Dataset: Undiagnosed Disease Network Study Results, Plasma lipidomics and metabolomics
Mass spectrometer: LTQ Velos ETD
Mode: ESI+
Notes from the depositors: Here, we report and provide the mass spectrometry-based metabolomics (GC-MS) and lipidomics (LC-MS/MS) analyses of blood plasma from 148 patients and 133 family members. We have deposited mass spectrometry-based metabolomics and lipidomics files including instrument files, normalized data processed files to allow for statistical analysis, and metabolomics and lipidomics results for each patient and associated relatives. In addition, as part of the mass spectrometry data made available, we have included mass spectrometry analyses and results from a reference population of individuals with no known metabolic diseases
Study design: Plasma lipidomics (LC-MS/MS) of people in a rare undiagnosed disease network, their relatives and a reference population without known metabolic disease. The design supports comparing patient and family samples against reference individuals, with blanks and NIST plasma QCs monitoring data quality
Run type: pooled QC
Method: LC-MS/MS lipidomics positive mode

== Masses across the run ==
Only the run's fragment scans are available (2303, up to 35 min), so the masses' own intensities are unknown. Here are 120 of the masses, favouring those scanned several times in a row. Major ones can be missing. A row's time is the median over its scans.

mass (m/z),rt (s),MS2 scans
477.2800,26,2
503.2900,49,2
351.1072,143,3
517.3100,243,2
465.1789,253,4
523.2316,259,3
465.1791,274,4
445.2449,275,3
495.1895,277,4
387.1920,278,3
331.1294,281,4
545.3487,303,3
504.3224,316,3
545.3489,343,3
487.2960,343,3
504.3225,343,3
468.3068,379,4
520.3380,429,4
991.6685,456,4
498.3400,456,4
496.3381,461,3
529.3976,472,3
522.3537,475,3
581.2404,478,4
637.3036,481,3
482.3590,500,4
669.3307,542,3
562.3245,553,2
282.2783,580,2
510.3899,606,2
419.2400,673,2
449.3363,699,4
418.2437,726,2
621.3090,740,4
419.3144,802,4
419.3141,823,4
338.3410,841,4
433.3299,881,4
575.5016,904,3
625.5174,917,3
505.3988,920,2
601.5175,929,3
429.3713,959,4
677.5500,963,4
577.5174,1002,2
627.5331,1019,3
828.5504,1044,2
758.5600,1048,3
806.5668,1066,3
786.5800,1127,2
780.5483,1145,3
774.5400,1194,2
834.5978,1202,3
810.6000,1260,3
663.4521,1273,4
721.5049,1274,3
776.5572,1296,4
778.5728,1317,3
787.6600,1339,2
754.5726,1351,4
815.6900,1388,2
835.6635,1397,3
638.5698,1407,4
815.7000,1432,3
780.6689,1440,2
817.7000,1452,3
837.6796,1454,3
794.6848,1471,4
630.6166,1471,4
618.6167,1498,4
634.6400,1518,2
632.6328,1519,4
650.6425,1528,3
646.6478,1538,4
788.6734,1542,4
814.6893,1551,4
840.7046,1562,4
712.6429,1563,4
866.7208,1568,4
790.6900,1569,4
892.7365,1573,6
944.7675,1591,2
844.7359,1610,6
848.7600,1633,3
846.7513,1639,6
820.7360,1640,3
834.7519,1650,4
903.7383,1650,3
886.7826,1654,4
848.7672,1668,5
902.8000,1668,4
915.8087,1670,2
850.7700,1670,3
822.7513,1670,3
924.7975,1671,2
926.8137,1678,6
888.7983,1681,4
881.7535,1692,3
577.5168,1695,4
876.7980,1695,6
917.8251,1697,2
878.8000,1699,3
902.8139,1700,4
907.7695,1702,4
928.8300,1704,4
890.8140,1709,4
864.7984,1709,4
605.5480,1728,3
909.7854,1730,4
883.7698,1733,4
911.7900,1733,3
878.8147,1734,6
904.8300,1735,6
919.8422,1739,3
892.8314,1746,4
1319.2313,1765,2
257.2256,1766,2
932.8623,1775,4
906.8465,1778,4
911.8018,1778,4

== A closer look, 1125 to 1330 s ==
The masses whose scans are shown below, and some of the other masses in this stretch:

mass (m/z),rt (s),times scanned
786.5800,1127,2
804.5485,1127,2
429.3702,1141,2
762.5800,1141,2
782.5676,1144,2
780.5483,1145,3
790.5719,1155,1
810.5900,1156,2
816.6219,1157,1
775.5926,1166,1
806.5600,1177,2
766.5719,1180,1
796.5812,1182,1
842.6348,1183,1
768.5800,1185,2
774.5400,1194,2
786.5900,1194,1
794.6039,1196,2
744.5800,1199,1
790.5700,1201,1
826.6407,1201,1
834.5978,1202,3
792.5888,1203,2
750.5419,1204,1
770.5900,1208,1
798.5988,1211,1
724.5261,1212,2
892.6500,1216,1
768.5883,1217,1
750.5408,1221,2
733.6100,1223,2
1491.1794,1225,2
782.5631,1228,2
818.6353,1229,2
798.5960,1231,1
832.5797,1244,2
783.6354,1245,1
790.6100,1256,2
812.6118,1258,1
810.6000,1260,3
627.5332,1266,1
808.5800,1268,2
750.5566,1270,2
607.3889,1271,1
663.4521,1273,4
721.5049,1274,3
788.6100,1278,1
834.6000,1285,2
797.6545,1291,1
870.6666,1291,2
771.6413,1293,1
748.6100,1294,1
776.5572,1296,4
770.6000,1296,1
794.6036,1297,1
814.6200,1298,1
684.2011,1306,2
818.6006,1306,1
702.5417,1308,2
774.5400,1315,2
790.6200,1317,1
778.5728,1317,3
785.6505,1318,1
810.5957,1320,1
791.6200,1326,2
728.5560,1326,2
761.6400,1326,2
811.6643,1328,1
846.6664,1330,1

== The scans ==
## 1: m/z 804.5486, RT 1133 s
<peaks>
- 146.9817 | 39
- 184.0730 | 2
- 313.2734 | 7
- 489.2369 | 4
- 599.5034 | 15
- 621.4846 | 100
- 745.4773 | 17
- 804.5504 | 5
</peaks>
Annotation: Likely formula C44H80NO8P ([M+Na]+, ion C44H80NNaO8P+). Likely class: Glycerophospholipids.
Peak assignments: 804.5504: precursor; 745.4773: C41H71NaO8P+ (loss of C3H9N); 599.5034: C39H67O4+; 489.2369: C25H39NaO6P+; 313.2734: C19H37O3+; 146.9817: C2H5NaO4P+

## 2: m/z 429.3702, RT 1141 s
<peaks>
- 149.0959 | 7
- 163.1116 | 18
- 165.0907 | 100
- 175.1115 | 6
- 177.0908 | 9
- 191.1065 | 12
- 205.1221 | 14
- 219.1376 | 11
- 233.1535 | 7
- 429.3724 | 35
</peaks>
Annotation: The ion is C29H49O2+. Likely class: Prenol lipids.
Ranked candidates: Cc1c(C)c2c(c(C)c1O)C=CC(C)(CCCC(C)CCCC(C)CCCC(C)C)O2 as [M+H]+ (0.12); Tocopherylquinone, CC1=C(C)C(=O)C(CCC(C)(O)CCCC(C)CCCC(C)CCCC(C)C)=C(C)C1=O as [M+H-H2O]+ (0.09); Cc1c(C)c2c(c(C)c1O)CCC(C)(CCCC(C)CCCC(C)CCCC(C)(C)O)O2 as [M+H-H2O]+ (0.04); 13-hydroxy-alpha-tocopherol, Cc1c(C)c2c(c(C)c1O)CCC(C)(CCCC(C)CCCC(C)CCCC(C)CO)O2 as [M+H-H2O]+ (0.03); other (0.72)
Peak assignments: 429.3724: precursor; 233.1535: C15H21O2+ (loss of C14H28); 219.1376: C14H19O2+; 205.1221: C13H17O2+; 191.1065: C12H15O2+; 177.0908: C11H13O2+; 175.1115: C12H15O+; 165.0907: C10H13O2+; 163.1116: C11H15O+; 149.0959: C10H13O+

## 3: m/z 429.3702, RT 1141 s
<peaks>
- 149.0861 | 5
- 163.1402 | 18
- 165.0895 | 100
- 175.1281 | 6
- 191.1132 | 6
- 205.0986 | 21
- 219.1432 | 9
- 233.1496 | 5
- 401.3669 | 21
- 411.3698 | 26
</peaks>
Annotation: The ion is C29H49O2+. A better scan would help confirm this.

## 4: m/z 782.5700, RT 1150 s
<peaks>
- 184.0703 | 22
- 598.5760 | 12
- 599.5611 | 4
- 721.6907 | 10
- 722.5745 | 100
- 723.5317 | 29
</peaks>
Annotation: Best ion formula, uncertain: C44H81NO8P+.

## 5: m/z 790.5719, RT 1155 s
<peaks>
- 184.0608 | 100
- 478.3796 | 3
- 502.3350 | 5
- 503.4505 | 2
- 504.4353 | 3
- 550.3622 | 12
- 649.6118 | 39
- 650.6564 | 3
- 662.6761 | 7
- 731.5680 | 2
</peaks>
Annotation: Likely the lipid PC O-38:7 (C46H80NO7P, [M+H]+). A better scan would help confirm this.
Peak assignments: 184.0608: C8H10NO4+

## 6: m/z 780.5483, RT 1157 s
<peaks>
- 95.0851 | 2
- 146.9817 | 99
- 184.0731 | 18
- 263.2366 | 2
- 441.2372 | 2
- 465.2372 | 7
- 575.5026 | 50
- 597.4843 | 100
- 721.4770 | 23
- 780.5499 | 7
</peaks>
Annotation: Likely formula C42H80NO8P ([M+Na]+, ion C42H80NNaO8P+). Likely class: Glycerophospholipids.
Peak assignments: 780.5499: precursor; 721.4770: C39H71NaO8P+ (loss of C3H9N); 575.5026: C37H67O4+; 465.2372: C23H39NaO6P+; 146.9817: C2H5NaO4P+

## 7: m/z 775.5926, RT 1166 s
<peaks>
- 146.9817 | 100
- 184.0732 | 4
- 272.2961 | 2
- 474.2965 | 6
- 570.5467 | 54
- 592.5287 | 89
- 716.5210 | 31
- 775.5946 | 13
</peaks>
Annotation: Best ion formula, uncertain: C42H84N2O8P+. Likely class: Glycerophospholipids. A better scan would help confirm this.
Peak assignments: 775.5946: precursor; 716.5210: C39H75NO8P+ (loss of C3H9N); 592.5287: C37H70NO4+ (loss of C5H14NO4P); 570.5467: C38H70N2O+•; 474.2965: C24H45NO6P+; 184.0732: C5H15NO4P+

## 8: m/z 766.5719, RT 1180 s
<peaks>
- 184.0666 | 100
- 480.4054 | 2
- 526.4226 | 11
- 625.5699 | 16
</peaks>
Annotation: Best ion formula, uncertain: C44H81NO7P+. Some main peaks are unassigned, so the spectrum may be mixed.

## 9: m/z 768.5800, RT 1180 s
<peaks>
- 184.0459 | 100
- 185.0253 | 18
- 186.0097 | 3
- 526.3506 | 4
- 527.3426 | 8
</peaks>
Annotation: Best ion formula, uncertain: C44H81NO7P+. What was isolated is the M+2 isotope of that ion.

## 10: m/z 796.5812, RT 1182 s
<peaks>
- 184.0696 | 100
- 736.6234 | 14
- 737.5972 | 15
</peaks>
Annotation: Best ion formula, uncertain: C45H83NO8P+. A better scan would help confirm this.

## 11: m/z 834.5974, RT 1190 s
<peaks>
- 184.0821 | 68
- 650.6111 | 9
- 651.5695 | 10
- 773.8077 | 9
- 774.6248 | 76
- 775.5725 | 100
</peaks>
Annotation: Best ion formula, uncertain: C48H85NO8P+. A better scan would help confirm this.

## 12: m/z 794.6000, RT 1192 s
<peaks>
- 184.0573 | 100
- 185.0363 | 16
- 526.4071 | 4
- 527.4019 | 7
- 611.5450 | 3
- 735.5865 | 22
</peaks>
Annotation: Best ion formula, uncertain: C46H85NO7P+. A better scan would help confirm this.

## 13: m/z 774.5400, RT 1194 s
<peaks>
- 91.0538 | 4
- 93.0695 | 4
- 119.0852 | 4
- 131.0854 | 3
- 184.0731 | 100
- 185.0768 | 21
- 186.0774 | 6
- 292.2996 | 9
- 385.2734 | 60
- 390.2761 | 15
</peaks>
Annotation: The ion is C45H77NO7P+. Likely class: Glycerophospholipids.
Peak assignments: 390.2761: C20H41NO4P+; 385.2734: C25H37O3+; 292.2996: C20H38N+; 184.0731: C5H15NO4P+; 91.0538: C7H7+

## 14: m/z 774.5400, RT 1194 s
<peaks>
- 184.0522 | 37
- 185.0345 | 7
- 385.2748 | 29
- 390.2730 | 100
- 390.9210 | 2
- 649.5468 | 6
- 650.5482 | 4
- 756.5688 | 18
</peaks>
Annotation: Best ion formula, uncertain: C45H77NO7P+.

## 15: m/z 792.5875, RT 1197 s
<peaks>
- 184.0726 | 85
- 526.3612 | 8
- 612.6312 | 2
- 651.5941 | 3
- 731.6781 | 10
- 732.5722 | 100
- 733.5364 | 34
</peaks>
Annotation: [M+H]+ of PC O-38:6, C46H82NO7P (rule-based lipid annotation).
Peak assignments: 184.0726: C5H15NO4P+

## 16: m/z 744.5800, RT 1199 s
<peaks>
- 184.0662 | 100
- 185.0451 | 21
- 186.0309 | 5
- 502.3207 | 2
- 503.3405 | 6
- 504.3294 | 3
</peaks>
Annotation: Best ion formula, uncertain: C42H81NO7P+. What was isolated is the M+2 isotope of that ion.

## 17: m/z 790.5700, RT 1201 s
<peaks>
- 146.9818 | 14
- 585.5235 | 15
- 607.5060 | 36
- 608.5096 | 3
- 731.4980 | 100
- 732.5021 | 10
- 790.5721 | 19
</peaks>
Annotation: Likely formula C44H82NO7P ([M+Na]+, ion C44H82NNaO7P+). Likely class: Glycerophospholipids.
Peak assignments: 790.5721: precursor; 731.4980: C41H73NaO7P+ (loss of C3H9N); 585.5235: C39H69O3+; 146.9818: C2H5NaO4P+

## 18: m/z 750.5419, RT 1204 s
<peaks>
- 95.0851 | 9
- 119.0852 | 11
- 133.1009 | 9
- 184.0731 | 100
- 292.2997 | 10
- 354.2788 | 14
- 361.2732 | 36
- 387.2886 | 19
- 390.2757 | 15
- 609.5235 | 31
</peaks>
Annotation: The ion is C43H77NO7P+. Likely class: Glycerophospholipids.
Peak assignments: 609.5235: C41H69O3+ (loss of C2H8NO4P); 390.2757: C20H41NO4P+; 387.2886: C25H39O3+; 361.2732: C23H37O3+; 354.2788: C24H36NO+; 292.2997: C20H38N+; 184.0731: C5H15NO4P+; 133.1009: C10H13+; 119.0852: C9H11+; 95.0851: C7H11+

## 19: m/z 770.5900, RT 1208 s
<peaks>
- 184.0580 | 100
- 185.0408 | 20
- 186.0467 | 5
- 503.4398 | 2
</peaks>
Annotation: Best ion formula, uncertain: C47H80NO7+. A better scan would help confirm this.

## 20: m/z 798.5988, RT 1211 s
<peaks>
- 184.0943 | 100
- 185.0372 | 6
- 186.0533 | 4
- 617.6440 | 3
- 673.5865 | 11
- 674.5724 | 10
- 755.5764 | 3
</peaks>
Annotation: Best ion formula, uncertain: C45H85NO8P+. A better scan would help confirm this.

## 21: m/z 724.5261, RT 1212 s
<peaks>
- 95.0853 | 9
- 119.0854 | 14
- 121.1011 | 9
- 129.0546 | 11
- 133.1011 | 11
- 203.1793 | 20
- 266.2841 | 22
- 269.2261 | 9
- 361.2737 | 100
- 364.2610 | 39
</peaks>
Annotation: The ion is C41H75NO7P+. Likely class: Glycerophospholipids.
Peak assignments: 364.2610: C18H39NO4P+; 361.2737: C23H37O3+; 269.2261: C20H29+; 266.2841: C18H36N+; 203.1793: C15H23+; 133.1011: C10H13+; 129.0546: C6H9O3+; 121.1011: C9H13+; 119.0854: C9H11+; 95.0853: C7H11+

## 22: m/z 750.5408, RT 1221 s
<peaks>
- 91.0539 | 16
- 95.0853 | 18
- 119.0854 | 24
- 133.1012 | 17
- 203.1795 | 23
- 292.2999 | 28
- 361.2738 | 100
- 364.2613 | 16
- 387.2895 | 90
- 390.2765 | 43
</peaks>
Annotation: The ion is C43H77NO7P+. Likely class: Glycerophospholipids.
Peak assignments: 390.2765: C20H41NO4P+; 387.2895: C25H39O3+; 364.2613: C18H39NO4P+; 361.2738: C23H37O3+; 292.2999: C20H38N+; 203.1795: C15H23+; 133.1012: C10H13+; 119.0854: C9H11+; 95.0853: C7H11+; 91.0539: C7H7+

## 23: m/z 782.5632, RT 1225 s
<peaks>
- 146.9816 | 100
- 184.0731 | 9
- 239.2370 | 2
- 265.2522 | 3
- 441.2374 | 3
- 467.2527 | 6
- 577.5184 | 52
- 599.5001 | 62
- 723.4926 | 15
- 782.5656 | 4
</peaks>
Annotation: [M+Na]+ of PC 34:1, C42H82NO8P.
Peak assignments: 782.5656: precursor; 723.4926: C39H73NaO8P+ (loss of C3H9N); 599.5001: C37H68NaO4+ (loss of C5H14NO4P); 577.5184: C37H69O4+; 467.2527: C23H41NaO6P+; 146.9816: C2H5NaO4P+

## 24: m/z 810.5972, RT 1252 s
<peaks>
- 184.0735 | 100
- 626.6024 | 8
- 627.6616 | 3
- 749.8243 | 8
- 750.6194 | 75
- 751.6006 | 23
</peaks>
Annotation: Lipid: PC 38:4 (C46H84NO8P, [M+H]+).
Peak assignments: 751.6006: C45H84O6P+ (loss of CHNO2); 184.0735: C5H15NO4P+

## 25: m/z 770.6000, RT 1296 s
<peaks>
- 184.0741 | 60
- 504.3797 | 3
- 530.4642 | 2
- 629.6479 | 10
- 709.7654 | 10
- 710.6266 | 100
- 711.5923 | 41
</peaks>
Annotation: Level 3: PC O-36:3 | C44H84NO7P | [M+H]+.

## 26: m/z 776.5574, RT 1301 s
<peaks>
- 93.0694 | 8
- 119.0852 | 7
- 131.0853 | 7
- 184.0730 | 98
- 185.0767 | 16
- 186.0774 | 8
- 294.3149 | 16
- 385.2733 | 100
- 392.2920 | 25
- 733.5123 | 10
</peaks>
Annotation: The ion is C45H79NO7P+. Likely class: Glycerophospholipids.
Peak assignments: 392.2920: C20H43NO4P+; 385.2733: C25H37O3+; 294.3149: C20H40N+; 184.0730: C5H15NO4P+; 131.0853: C10H11+; 119.0852: C9H11+; 93.0694: C7H9+

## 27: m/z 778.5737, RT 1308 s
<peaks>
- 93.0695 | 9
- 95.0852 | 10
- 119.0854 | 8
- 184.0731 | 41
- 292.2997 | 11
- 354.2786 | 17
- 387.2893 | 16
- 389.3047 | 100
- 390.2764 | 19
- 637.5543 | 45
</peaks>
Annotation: The ion is C45H81NO7P+. Likely class: Glycerophospholipids.
Peak assignments: 637.5543: C43H73O3+ (loss of C2H8NO4P); 390.2764: C20H41NO4P+; 389.3047: C25H41O3+; 387.2893: C25H39O3+; 354.2786: C24H36NO+; 292.2997: C20H38N+; 184.0731: C5H15NO4P+; 119.0854: C9H11+; 95.0852: C7H11+; 93.0695: C7H9+

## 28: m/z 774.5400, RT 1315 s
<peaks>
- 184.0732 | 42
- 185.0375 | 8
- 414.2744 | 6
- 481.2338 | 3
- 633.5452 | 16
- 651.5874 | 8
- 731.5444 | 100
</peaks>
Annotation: Best ion formula, uncertain: C43H78NNaO7P+. A better scan would help confirm this. Some main peaks are unassigned, so the spectrum may be mixed.

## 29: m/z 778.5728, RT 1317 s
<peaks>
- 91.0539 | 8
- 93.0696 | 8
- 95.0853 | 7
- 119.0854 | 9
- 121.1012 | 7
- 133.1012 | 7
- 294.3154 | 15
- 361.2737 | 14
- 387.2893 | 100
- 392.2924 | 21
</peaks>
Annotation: The ion is C45H81NO7P+.
Peak assignments: 392.2924: C20H43NO4P+; 387.2893: C25H39O3+; 361.2737: C23H37O3+; 294.3154: C20H40N+; 133.1012: C10H13+; 121.1012: C9H13+; 119.0854: C9H11+; 95.0853: C7H11+; 93.0696: C7H9+; 91.0539: C7H7+

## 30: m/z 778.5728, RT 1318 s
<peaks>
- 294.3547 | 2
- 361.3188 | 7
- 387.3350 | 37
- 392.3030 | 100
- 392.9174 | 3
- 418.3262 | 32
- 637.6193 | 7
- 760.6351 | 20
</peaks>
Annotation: The ion is C45H81NO7P+. A better scan would help confirm this.

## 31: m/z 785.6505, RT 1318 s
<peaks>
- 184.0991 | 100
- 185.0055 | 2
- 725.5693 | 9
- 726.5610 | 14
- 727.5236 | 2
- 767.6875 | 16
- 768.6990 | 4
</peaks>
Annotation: Likely the lipid SM 40:2;O2 (C45H89N2O6P, [M+H]+).
Peak assignments: 184.0991: C12H12N2+•

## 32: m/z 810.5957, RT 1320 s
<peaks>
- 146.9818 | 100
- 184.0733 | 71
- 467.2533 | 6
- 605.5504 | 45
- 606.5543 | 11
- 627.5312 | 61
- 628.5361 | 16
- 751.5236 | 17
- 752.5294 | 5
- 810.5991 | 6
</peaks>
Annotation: The ion is C44H86NNaO8P+. A better scan would help confirm this.
Peak assignments: 810.5991: precursor; 751.5236: C41H77NaO8P+ (loss of C3H9N); 627.5312: C39H72NaO4+ (loss of C5H14NO4P); 605.5504: C39H73O4+; 467.2533: C23H41NaO6P+; 146.9818: C2H5NaO4P+

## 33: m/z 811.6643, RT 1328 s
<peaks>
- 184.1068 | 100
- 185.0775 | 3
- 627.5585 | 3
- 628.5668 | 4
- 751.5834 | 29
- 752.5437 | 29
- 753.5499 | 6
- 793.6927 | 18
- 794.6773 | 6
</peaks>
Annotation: Best ion formula, uncertain: C47H92N2O6P+. A better scan would help confirm this. Some main peaks are unassigned, so the spectrum may be mixed.

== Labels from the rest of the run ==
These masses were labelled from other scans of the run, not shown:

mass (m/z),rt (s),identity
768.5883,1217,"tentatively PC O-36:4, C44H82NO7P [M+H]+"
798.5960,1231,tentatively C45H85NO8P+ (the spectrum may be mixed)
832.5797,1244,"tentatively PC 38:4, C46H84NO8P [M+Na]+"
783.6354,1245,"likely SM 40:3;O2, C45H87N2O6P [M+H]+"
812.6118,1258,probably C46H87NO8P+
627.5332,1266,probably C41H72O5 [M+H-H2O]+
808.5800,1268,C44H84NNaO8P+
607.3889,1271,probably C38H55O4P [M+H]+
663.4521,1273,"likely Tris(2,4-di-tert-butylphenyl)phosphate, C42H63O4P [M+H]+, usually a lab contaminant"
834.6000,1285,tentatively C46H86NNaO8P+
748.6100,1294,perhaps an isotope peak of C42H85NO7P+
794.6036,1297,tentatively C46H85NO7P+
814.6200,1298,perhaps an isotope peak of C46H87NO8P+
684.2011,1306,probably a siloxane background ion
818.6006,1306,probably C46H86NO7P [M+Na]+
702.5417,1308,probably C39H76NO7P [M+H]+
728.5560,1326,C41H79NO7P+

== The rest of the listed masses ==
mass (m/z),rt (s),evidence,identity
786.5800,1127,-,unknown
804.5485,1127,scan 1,probably C44H80NO8P [M+Na]+
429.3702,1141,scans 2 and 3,C29H49O2+
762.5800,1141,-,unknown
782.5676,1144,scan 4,tentatively C44H81NO8P+
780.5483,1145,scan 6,probably C42H80NO8P [M+Na]+
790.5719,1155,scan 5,"likely PC O-38:7, C46H80NO7P [M+H]+"
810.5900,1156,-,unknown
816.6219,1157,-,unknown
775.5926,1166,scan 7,tentatively C42H84N2O8P+
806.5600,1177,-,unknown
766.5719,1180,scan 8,tentatively C44H81NO7P+ (the spectrum may be mixed)
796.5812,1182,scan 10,tentatively C45H83NO8P+
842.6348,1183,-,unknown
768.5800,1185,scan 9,perhaps an isotope peak of C44H81NO7P+
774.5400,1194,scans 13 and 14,C45H77NO7P+
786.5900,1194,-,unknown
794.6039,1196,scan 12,tentatively C46H85NO7P+
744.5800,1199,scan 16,perhaps an isotope peak of C42H81NO7P+
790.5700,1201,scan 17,probably C44H82NO7P [M+Na]+
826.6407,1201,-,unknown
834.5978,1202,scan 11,tentatively C48H85NO8P+
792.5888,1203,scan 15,"PC O-38:6, C46H82NO7P [M+H]+"
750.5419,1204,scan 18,C43H77NO7P+
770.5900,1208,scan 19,tentatively C47H80NO7+
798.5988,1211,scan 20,tentatively C45H85NO8P+
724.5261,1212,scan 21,C41H75NO7P+
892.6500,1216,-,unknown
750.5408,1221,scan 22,C43H77NO7P+
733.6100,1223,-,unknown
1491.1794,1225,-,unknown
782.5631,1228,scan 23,"PC 34:1, C42H82NO8P [M+Na]+"
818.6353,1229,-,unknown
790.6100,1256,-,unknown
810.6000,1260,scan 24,"PC 38:4, C46H84NO8P [M+H]+"
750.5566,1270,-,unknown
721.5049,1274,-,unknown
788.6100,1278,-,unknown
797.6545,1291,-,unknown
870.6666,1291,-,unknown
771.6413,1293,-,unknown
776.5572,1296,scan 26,C45H79NO7P+
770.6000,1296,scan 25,"PC O-36:3, C44H84NO7P [M+H]+"
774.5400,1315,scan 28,tentatively C43H78NNaO7P+ (the spectrum may be mixed)
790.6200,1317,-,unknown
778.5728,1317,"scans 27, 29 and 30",C45H81NO7P+
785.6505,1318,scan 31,"likely SM 40:2;O2, C45H89N2O6P [M+H]+"
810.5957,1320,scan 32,probably C44H86NNaO8P+
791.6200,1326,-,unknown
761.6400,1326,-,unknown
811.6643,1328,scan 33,tentatively C47H92N2O6P+ (the spectrum may be mixed)
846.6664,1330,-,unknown